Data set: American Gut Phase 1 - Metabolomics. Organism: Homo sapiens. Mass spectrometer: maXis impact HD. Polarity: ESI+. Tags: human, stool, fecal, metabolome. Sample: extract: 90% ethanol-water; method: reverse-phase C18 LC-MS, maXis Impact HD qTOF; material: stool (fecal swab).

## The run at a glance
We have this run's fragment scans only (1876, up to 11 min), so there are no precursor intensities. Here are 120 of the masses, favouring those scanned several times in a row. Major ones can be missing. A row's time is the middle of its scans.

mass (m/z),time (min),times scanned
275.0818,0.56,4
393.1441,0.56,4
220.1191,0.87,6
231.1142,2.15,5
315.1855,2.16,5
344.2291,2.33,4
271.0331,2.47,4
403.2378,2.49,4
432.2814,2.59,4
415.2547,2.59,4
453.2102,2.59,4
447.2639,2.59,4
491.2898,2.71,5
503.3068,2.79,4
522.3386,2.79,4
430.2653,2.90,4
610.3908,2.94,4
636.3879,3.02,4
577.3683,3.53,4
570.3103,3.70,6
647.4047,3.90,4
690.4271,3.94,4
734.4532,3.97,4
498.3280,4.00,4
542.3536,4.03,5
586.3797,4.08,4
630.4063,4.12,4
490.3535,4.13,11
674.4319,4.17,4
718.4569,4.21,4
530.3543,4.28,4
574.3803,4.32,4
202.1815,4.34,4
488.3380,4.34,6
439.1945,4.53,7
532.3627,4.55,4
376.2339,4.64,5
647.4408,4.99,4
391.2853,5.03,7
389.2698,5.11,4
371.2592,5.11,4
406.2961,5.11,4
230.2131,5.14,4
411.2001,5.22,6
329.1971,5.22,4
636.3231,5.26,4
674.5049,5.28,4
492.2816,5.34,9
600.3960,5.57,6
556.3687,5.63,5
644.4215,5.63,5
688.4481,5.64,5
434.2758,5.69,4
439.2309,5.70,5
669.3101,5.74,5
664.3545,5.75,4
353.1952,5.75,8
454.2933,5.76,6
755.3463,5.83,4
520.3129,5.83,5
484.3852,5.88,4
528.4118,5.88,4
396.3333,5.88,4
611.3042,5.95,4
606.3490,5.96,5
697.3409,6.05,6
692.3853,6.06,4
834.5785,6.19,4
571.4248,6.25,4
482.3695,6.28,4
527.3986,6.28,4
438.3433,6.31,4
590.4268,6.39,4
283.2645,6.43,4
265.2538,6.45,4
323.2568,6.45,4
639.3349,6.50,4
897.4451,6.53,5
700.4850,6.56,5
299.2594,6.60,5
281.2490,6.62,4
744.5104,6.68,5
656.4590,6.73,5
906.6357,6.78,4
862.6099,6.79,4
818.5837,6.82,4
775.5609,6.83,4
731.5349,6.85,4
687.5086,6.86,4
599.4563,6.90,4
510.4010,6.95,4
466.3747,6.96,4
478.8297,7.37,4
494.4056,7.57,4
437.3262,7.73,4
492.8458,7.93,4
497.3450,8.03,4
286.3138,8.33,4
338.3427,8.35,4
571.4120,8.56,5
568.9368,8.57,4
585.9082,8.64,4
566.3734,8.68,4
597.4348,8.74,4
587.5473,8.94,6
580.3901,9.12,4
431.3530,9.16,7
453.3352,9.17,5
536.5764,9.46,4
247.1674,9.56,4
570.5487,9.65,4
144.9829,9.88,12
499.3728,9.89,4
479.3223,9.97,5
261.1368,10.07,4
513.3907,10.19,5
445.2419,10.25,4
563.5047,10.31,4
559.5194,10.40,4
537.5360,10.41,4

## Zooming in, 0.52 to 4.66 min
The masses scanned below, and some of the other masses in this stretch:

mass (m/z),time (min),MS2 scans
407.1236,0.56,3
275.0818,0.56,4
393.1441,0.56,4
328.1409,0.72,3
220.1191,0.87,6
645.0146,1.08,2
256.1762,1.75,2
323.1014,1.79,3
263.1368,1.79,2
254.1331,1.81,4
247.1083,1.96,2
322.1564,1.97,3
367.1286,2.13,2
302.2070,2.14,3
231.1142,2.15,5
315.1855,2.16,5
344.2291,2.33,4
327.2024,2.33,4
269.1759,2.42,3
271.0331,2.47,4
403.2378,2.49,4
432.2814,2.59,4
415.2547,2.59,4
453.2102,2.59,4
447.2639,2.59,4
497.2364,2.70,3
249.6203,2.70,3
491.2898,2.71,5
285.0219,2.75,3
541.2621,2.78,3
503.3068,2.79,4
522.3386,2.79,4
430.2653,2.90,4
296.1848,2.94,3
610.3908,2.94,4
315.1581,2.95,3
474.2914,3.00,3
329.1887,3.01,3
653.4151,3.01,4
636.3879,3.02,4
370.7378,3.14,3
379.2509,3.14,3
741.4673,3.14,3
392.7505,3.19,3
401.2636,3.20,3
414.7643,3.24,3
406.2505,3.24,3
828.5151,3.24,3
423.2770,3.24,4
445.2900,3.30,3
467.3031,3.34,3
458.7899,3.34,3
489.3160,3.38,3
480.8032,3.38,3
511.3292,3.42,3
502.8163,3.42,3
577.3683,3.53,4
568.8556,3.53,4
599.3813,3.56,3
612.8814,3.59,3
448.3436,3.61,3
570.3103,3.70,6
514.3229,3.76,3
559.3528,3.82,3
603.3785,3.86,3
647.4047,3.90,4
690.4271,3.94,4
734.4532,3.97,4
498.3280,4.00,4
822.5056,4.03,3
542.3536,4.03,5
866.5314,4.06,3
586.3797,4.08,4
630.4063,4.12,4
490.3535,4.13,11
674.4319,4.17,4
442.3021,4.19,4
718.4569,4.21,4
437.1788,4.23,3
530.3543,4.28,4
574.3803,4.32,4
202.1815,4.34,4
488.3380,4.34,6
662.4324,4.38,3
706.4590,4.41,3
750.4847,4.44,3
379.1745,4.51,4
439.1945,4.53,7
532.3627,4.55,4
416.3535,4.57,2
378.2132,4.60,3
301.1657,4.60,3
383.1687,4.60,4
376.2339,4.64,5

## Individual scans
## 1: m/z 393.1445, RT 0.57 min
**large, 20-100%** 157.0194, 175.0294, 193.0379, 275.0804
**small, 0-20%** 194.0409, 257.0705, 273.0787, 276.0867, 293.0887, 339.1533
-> Ion formula probably C20H22N2NaO5+. This scan alone may not settle the call. Confidence 0.66.
Peak assignments: 293.0887 = C15H14N2NaO3+ | 275.0804 = C17H11N2O2+ | 257.0705 = C17H9N2O+ | 193.0379 = C10H6N2NaO+

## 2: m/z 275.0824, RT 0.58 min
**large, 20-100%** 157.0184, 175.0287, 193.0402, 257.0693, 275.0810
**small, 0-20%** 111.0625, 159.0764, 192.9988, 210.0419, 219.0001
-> Tentative formulas, best first: C14H12FN2O3+ 0.36.

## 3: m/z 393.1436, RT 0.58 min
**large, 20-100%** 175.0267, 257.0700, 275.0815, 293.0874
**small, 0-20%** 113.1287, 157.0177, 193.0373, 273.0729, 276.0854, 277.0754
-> Ion formula probably C20H22N2NaO5+. This scan alone may not settle the call. Confidence 0.69.
Peak assignments: 293.0874 = C15H14N2NaO3+ | 275.0815 = C17H11N2O2+ | 273.0729 = C13H14NaO5+ | 257.0700 = C17H9N2O+ | 193.0373 = C10H6N2NaO+

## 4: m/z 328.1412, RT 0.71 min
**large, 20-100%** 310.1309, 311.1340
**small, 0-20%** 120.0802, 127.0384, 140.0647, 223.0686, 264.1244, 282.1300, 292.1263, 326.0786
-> The ion is C15H22NO7+. This scan alone may not settle the call.

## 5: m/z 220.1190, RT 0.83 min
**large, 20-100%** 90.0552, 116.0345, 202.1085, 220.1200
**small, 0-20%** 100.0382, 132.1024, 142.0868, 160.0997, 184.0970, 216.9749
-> Neutral losses: H2O to 202.1085, 2 H2O to 184.0970. By mass alone: 142.0868 C7H12NO2+, 132.1024 C6H14NO2+, 116.0345 C4H6NO3+, 90.0552 C3H8NO2+.

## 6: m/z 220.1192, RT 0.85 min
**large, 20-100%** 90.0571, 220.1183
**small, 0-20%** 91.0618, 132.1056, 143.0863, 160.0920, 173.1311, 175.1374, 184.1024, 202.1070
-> The ion is C9H18NO5+. This scan alone may not settle the call.

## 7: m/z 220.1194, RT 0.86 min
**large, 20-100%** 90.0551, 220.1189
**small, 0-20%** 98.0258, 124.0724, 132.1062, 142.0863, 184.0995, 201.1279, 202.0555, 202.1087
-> The ion is C9H18NO5+. This scan alone may not settle the call.

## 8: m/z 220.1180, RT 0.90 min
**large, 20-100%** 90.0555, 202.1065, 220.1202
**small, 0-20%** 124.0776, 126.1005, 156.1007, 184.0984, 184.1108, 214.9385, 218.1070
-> Neutral losses: H2O to 202.1065, CH2O2 + H2O to 156.1007. Tentative formulas, best first: C9H18NO5+ 0.87. If right, neutral C9H17NO5, [M+H]+. Assuming C9H18NO5+: peaks explained: 202.1065 C9H16NO4+, 156.1007 C8H14NO2+, 90.0555 C3H8NO2+. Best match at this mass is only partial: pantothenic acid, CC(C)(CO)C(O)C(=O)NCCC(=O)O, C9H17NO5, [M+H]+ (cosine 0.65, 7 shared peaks).

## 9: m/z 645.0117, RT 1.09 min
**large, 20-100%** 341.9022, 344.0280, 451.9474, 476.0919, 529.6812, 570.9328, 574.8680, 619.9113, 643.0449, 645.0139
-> Reads as inorganic or metal-containing ion. Confidence 0.65.

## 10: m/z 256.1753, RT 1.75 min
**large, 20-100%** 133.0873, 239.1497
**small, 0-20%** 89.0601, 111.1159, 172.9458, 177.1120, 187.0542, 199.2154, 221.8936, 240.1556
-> Likely pentaethylene glycol, OCCOCCOCCOCCOCCO (C10H22O6, [M+NH4]+). This scan alone may not settle the call. Confidence 0.81.
Ranked candidates for C10H22O6 [M+NH4]+: pentaethylene glycol, OCCOCCOCCOCCOCCO, p=0.81 | other, p=0.19
Peak assignments: 239.1497 = C10H23O6+ loss of NH3 | 177.1120 = C8H17O4+ (piece *CCOCCOCCOCCO) | 111.1159 = C8H15+ | 89.0601 = C4H9O2+ (piece *CCOCCO)

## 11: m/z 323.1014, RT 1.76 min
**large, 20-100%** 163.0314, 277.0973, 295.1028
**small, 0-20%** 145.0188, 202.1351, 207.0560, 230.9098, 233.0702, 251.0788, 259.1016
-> Ion formula probably C18H15N2O4+. This scan alone may not settle the call. Confidence 0.74.
Peak assignments: 277.0973 = C17H13N2O2+ loss of CH2O2 | 233.0702 = C15H9N2O+ loss of C3H6O3 | 207.0560 = C13H7N2O+

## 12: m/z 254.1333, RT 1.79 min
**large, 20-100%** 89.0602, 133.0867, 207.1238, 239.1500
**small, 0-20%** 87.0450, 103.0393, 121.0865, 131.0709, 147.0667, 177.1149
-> By mass alone: 121.0865 C5H13O3+, 103.0393 C4H7O3+, 89.0602 C4H9O2+. Often a marker: 89.0602 (polyethylene glycol unit); isomers are possible.

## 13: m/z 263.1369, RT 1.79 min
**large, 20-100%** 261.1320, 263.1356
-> Ion formula probably C12H20N2NaO3+. This ion alone may not settle the call.

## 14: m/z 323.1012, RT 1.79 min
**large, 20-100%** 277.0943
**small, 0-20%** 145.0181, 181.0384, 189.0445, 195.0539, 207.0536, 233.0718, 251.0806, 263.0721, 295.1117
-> Ion formula probably C18H15N2O4+. This scan alone may not settle the call.

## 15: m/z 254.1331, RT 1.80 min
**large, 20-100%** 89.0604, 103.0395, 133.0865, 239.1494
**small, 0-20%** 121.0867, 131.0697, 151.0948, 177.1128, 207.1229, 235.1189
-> Unknown.

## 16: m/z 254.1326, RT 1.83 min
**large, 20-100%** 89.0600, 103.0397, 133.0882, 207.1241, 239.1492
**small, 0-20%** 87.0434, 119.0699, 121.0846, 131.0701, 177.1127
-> By mass alone: 119.0699 C5H11O3+, 87.0434 C4H7O2+.

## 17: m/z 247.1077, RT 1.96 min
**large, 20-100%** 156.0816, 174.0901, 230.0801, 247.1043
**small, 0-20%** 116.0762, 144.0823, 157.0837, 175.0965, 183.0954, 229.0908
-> Neutral losses: NH3 to 230.0801.

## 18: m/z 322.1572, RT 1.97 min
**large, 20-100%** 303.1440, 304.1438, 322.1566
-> Ion formula probably C19H20N3O2+. This scan alone may not settle the call.

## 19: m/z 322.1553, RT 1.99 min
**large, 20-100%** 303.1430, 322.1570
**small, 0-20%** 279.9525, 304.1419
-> Ion formula probably C19H20N3O2+. This scan alone may not settle the call.

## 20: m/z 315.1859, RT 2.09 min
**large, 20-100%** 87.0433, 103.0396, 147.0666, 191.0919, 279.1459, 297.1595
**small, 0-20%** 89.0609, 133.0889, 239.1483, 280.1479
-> By mass alone: 103.0396 C4H7O3+, 87.0433 C4H7O2+.

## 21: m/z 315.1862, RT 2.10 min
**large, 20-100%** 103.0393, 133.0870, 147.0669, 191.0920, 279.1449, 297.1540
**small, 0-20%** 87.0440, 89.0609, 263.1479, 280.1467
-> By mass alone: 103.0393 C4H7O3+, 87.0440 C4H7O2+.

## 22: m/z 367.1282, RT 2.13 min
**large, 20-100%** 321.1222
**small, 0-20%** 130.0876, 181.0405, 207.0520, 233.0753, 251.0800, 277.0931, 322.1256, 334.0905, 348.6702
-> Ion C20H19N2O5+, likely [M+H]+ of C20H18N2O5; structure open. Confidence 0.82.
Peak assignments: 321.1222 = C19H17N2O3+ loss of CH2O2 | 277.0931 = C14H15NO5+• | 251.0800 = C15H11N2O2+ | 207.0520 = C10H9NO4+•

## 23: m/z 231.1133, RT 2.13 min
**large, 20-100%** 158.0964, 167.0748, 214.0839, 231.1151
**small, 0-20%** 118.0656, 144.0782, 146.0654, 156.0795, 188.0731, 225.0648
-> By mass alone: 158.0964 C11H12N+, 118.0656 C8H8N+.

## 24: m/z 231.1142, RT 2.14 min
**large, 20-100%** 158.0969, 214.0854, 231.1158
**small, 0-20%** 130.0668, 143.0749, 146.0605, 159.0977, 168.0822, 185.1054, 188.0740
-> Tentative formulas, best first: C13H15N2O2+ 0.63. If right, neutral C13H14N2O2, [M+H]+. Assuming C13H15N2O2+: fragment formulas: 214.0854 C13H12NO2+, 158.0969 C11H12N+, 146.0605 C9H8NO+. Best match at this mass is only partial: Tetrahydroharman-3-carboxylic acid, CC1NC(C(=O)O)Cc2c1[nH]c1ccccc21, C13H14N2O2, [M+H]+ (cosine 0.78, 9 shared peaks).

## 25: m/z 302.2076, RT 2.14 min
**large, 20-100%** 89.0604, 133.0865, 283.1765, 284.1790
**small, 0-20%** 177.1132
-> Probably not a sample metabolite as such: magnesium adduct ion, MgC16H31O2Na+. Confidence 0.53.

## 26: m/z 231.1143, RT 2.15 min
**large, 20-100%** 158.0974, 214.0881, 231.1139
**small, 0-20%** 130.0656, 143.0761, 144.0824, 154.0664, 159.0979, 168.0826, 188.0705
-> Ion formula probably C13H15N2O2+. This scan alone may not settle the call.

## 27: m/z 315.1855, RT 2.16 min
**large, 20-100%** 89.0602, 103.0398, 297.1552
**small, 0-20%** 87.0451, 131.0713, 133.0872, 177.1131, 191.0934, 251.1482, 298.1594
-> Probably not a sample metabolite as such: magnesium adduct ion, MgC15H31O3S+. Confidence 0.50.

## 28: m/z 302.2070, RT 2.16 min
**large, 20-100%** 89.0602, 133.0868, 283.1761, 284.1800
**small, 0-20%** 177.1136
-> Probably not a sample metabolite as such: magnesium adduct ion, MgC16H31O2Na+. Confidence 0.53.

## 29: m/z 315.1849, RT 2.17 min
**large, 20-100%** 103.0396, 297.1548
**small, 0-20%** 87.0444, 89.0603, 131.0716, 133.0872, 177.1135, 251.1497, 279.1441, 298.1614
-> Probably not a sample metabolite as such: magnesium adduct ion, MgC15H31O3S+. Confidence 0.50.

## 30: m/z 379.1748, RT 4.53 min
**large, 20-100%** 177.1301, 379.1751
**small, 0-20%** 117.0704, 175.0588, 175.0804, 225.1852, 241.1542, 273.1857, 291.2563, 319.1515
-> Ion formula probably C20H27O7+.

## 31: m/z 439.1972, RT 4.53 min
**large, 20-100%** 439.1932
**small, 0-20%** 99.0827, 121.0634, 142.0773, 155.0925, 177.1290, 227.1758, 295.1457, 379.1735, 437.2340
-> Neutral losses: C2H4O2 to 379.1735.

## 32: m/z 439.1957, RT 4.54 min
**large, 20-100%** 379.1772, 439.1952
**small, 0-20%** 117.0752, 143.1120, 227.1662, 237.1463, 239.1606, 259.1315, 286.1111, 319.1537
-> Ion formula probably C20H32NaO9+. This scan alone may not settle the call.

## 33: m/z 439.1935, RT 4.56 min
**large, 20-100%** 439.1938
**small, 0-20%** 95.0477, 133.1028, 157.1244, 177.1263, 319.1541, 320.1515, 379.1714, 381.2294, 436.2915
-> The ion is C20H32NaO9+. This scan alone may not settle the call.

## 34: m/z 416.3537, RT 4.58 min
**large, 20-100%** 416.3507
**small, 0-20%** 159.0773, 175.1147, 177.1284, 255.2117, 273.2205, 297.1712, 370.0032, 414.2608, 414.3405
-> Ion formula probably C27H46NO2+.

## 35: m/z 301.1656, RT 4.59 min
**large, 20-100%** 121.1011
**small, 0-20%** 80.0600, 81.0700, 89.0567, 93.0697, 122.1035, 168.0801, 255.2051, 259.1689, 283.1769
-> Ion formula probably C15H25O6+. Confidence 0.60.
Peak assignments: 121.1011 = C9H13+ | 93.0697 = C7H9+ | 81.0700 = C6H9+

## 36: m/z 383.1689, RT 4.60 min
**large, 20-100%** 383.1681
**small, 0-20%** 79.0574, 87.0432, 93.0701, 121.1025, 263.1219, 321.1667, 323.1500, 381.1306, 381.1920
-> Ion formula probably C17H28NaO8+. This scan alone may not settle the call.

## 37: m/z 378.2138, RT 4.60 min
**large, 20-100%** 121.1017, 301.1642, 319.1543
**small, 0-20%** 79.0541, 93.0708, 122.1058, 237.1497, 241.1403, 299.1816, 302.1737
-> Ion formula probably C17H32NO8+. This scan alone may not settle the call. Confidence 0.87.
Peak assignments: 301.1642 = C15H25O6+ loss of C2H7NO2 | 121.1017 = C9H13+ | 79.0541 = C6H7+

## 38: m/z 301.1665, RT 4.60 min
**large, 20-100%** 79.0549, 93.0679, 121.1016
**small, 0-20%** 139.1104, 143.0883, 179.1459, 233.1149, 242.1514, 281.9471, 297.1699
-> The ion is C15H25O6+. This scan alone may not settle the call. Confidence 0.92.
Peak assignments: 121.1016 = C9H13+ | 79.0549 = C6H7+

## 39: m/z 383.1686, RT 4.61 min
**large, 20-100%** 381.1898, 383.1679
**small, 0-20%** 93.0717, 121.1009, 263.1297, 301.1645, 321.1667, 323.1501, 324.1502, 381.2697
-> Ion formula probably C17H28NaO8+. This scan alone may not settle the call.

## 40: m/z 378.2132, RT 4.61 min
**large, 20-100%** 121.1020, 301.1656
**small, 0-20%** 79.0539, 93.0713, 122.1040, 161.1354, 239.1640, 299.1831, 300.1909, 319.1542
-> Ion C17H32NO8+, likely [M+NH4]+ of C17H28O8; structure open.

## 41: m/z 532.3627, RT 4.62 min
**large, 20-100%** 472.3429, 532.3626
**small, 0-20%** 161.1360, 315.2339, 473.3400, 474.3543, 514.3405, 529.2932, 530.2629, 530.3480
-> Ion formula probably C31H50NO6+.

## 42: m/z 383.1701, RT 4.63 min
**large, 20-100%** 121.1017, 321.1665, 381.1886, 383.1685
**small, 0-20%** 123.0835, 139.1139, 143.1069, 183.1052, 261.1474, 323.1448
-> Appears at about the same time as scan 40, and together they fit one molecule, C17H28O8, as [M+NH4]+ there and [M+Na]+ here. So this ion is probably C17H28NaO8+.

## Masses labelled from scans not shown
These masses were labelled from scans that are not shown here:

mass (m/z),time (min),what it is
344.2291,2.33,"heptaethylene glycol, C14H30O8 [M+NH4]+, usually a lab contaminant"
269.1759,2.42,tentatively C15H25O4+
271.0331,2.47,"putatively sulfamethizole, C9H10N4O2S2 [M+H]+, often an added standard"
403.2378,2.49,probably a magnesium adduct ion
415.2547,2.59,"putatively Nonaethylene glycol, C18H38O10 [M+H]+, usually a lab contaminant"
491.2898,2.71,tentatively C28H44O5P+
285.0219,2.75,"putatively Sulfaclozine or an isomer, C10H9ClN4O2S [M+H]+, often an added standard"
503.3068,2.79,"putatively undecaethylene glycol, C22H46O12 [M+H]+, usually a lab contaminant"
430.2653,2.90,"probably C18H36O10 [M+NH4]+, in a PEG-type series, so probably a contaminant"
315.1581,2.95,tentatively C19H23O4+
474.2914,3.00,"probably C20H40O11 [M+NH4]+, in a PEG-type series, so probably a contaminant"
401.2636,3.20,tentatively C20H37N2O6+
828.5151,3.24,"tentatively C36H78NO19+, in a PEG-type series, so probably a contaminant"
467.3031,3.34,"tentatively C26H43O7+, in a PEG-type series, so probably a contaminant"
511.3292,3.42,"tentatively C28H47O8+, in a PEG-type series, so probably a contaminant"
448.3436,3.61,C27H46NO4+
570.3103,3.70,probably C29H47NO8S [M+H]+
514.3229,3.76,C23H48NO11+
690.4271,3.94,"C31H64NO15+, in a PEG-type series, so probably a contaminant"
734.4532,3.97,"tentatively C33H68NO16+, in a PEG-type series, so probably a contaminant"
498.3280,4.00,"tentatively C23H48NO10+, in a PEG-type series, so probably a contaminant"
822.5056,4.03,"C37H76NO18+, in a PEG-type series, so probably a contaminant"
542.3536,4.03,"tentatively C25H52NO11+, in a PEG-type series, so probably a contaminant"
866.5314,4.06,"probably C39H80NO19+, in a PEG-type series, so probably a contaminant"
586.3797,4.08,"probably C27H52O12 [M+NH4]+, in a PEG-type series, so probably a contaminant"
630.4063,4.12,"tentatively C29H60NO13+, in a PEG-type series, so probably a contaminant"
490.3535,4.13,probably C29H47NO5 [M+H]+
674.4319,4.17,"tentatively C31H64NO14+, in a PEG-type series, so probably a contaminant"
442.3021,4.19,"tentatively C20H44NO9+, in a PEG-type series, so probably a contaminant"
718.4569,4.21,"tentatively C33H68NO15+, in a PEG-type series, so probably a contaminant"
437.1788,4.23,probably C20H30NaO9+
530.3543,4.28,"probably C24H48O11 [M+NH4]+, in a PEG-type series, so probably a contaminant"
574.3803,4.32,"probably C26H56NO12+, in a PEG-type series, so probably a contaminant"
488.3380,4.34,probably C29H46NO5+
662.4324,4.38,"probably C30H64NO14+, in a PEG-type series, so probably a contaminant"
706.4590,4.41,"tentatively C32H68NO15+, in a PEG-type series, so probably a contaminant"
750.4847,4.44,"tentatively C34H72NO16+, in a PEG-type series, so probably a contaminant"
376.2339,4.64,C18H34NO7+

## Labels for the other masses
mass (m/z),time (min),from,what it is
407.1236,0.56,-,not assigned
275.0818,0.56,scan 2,not assigned
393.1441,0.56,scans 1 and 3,tentatively C20H22N2NaO5+
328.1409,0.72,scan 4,probably C15H22NO7+
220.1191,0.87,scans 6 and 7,probably C9H18NO5+
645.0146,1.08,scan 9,probably an inorganic or metal-containing ion
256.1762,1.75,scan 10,"likely pentaethylene glycol, C10H22O6 [M+NH4]+, usually a lab contaminant"
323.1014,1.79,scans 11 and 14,tentatively C18H15N2O4+
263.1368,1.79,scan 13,tentatively C12H20N2NaO3+
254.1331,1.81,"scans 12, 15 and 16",not assigned
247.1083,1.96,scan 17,not assigned
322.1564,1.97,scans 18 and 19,tentatively C19H20N3O2+
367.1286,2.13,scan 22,probably C20H18N2O5 [M+H]+
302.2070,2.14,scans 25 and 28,probably a magnesium adduct ion
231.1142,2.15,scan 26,tentatively C13H15N2O2+
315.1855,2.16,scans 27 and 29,probably a magnesium adduct ion
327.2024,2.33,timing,"probably [M+H]+ of the molecule that gives 344.2291 (heptaethylene glycol), usually a lab contaminant"
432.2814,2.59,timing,"probably [M+NH4]+ of the molecule that gives 415.2547 (putatively Nonaethylene glycol), usually a lab contaminant"
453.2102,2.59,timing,"probably [M+K]+ of the molecule that gives 415.2547 (putatively Nonaethylene glycol), usually a lab contaminant"
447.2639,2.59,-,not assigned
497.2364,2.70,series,"probably a PEG-type polymer or detergent, one of a series 44.026 Da apart in neutral mass"
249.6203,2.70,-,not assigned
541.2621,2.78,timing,"probably [M+K]+ of the molecule that gives 503.3068 (putatively undecaethylene glycol), usually a lab contaminant"
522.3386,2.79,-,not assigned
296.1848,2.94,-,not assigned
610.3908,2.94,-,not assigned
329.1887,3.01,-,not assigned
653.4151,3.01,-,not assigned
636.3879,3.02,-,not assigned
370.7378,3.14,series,"probably a PEG-type polymer or detergent, one of a series 44.026 Da apart in neutral mass"
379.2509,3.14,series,"probably a PEG-type polymer or detergent, one of a series 44.026 Da apart in neutral mass"
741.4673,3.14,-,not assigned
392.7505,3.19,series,"probably a PEG-type polymer or detergent, one of a series 44.026 Da apart in neutral mass"
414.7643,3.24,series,"probably a PEG-type polymer or detergent, one of a series 44.026 Da apart in neutral mass"
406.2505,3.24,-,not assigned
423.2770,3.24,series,"probably a PEG-type polymer or detergent, one of a series 44.026 Da apart in neutral mass"
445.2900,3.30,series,"probably a PEG-type polymer or detergent, one of a series 44.026 Da apart in neutral mass"
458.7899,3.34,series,"probably a PEG-type polymer or detergent, one of a series 44.026 Da apart in neutral mass"
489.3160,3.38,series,"probably a PEG-type polymer or detergent, one of a series 44.026 Da apart in neutral mass"
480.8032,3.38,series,"probably a PEG-type polymer or detergent, one of a series 44.026 Da apart in neutral mass"
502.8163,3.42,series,"probably a PEG-type polymer or detergent, one of a series 44.026 Da apart in neutral mass"
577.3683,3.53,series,"probably a PEG-type polymer or detergent, one of a series 44.026 Da apart in neutral mass"
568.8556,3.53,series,"probably a PEG-type polymer or detergent, one of a series 44.026 Da apart in neutral mass"
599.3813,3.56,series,"probably a PEG-type polymer or detergent, one of a series 44.026 Da apart in neutral mass"
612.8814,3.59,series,"probably a PEG-type polymer or detergent, one of a series 44.026 Da apart in neutral mass"
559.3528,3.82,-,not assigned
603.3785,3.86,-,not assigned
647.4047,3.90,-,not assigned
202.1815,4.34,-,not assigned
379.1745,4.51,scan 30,tentatively C20H27O7+
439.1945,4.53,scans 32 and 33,tentatively C20H32NaO9+
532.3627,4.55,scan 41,tentatively C31H50NO6+
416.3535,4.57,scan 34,tentatively C27H46NO2+
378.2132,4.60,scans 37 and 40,probably C17H28O8 [M+NH4]+
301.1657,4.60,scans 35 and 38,tentatively C15H25O6+
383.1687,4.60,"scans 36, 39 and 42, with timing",probably [M+Na]+ of the molecule that gives 378.2132 (C17H28O8)

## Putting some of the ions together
- At 2.33 min, 2 masses probably come from one molecule, heptaethylene glycol (C14H30O8), usually a lab contaminant: 344.2291 [M+NH4]+ and 327.2024 [M+H]+.
- At 2.59 min, 3 masses probably come from one molecule, putatively Nonaethylene glycol (C18H38O10), usually a lab contaminant: 415.2547 [M+H]+, 432.2814 [M+NH4]+ and 453.2102 [M+K]+.
- At 2.79 min, 2 masses probably come from one molecule, putatively undecaethylene glycol (C22H46O12), usually a lab contaminant: 503.3068 [M+H]+ and 541.2621 [M+K]+.
- At 4.60 min, 2 masses probably come from one molecule, C17H28O8: 378.2132 [M+NH4]+ and 383.1687 [M+Na]+.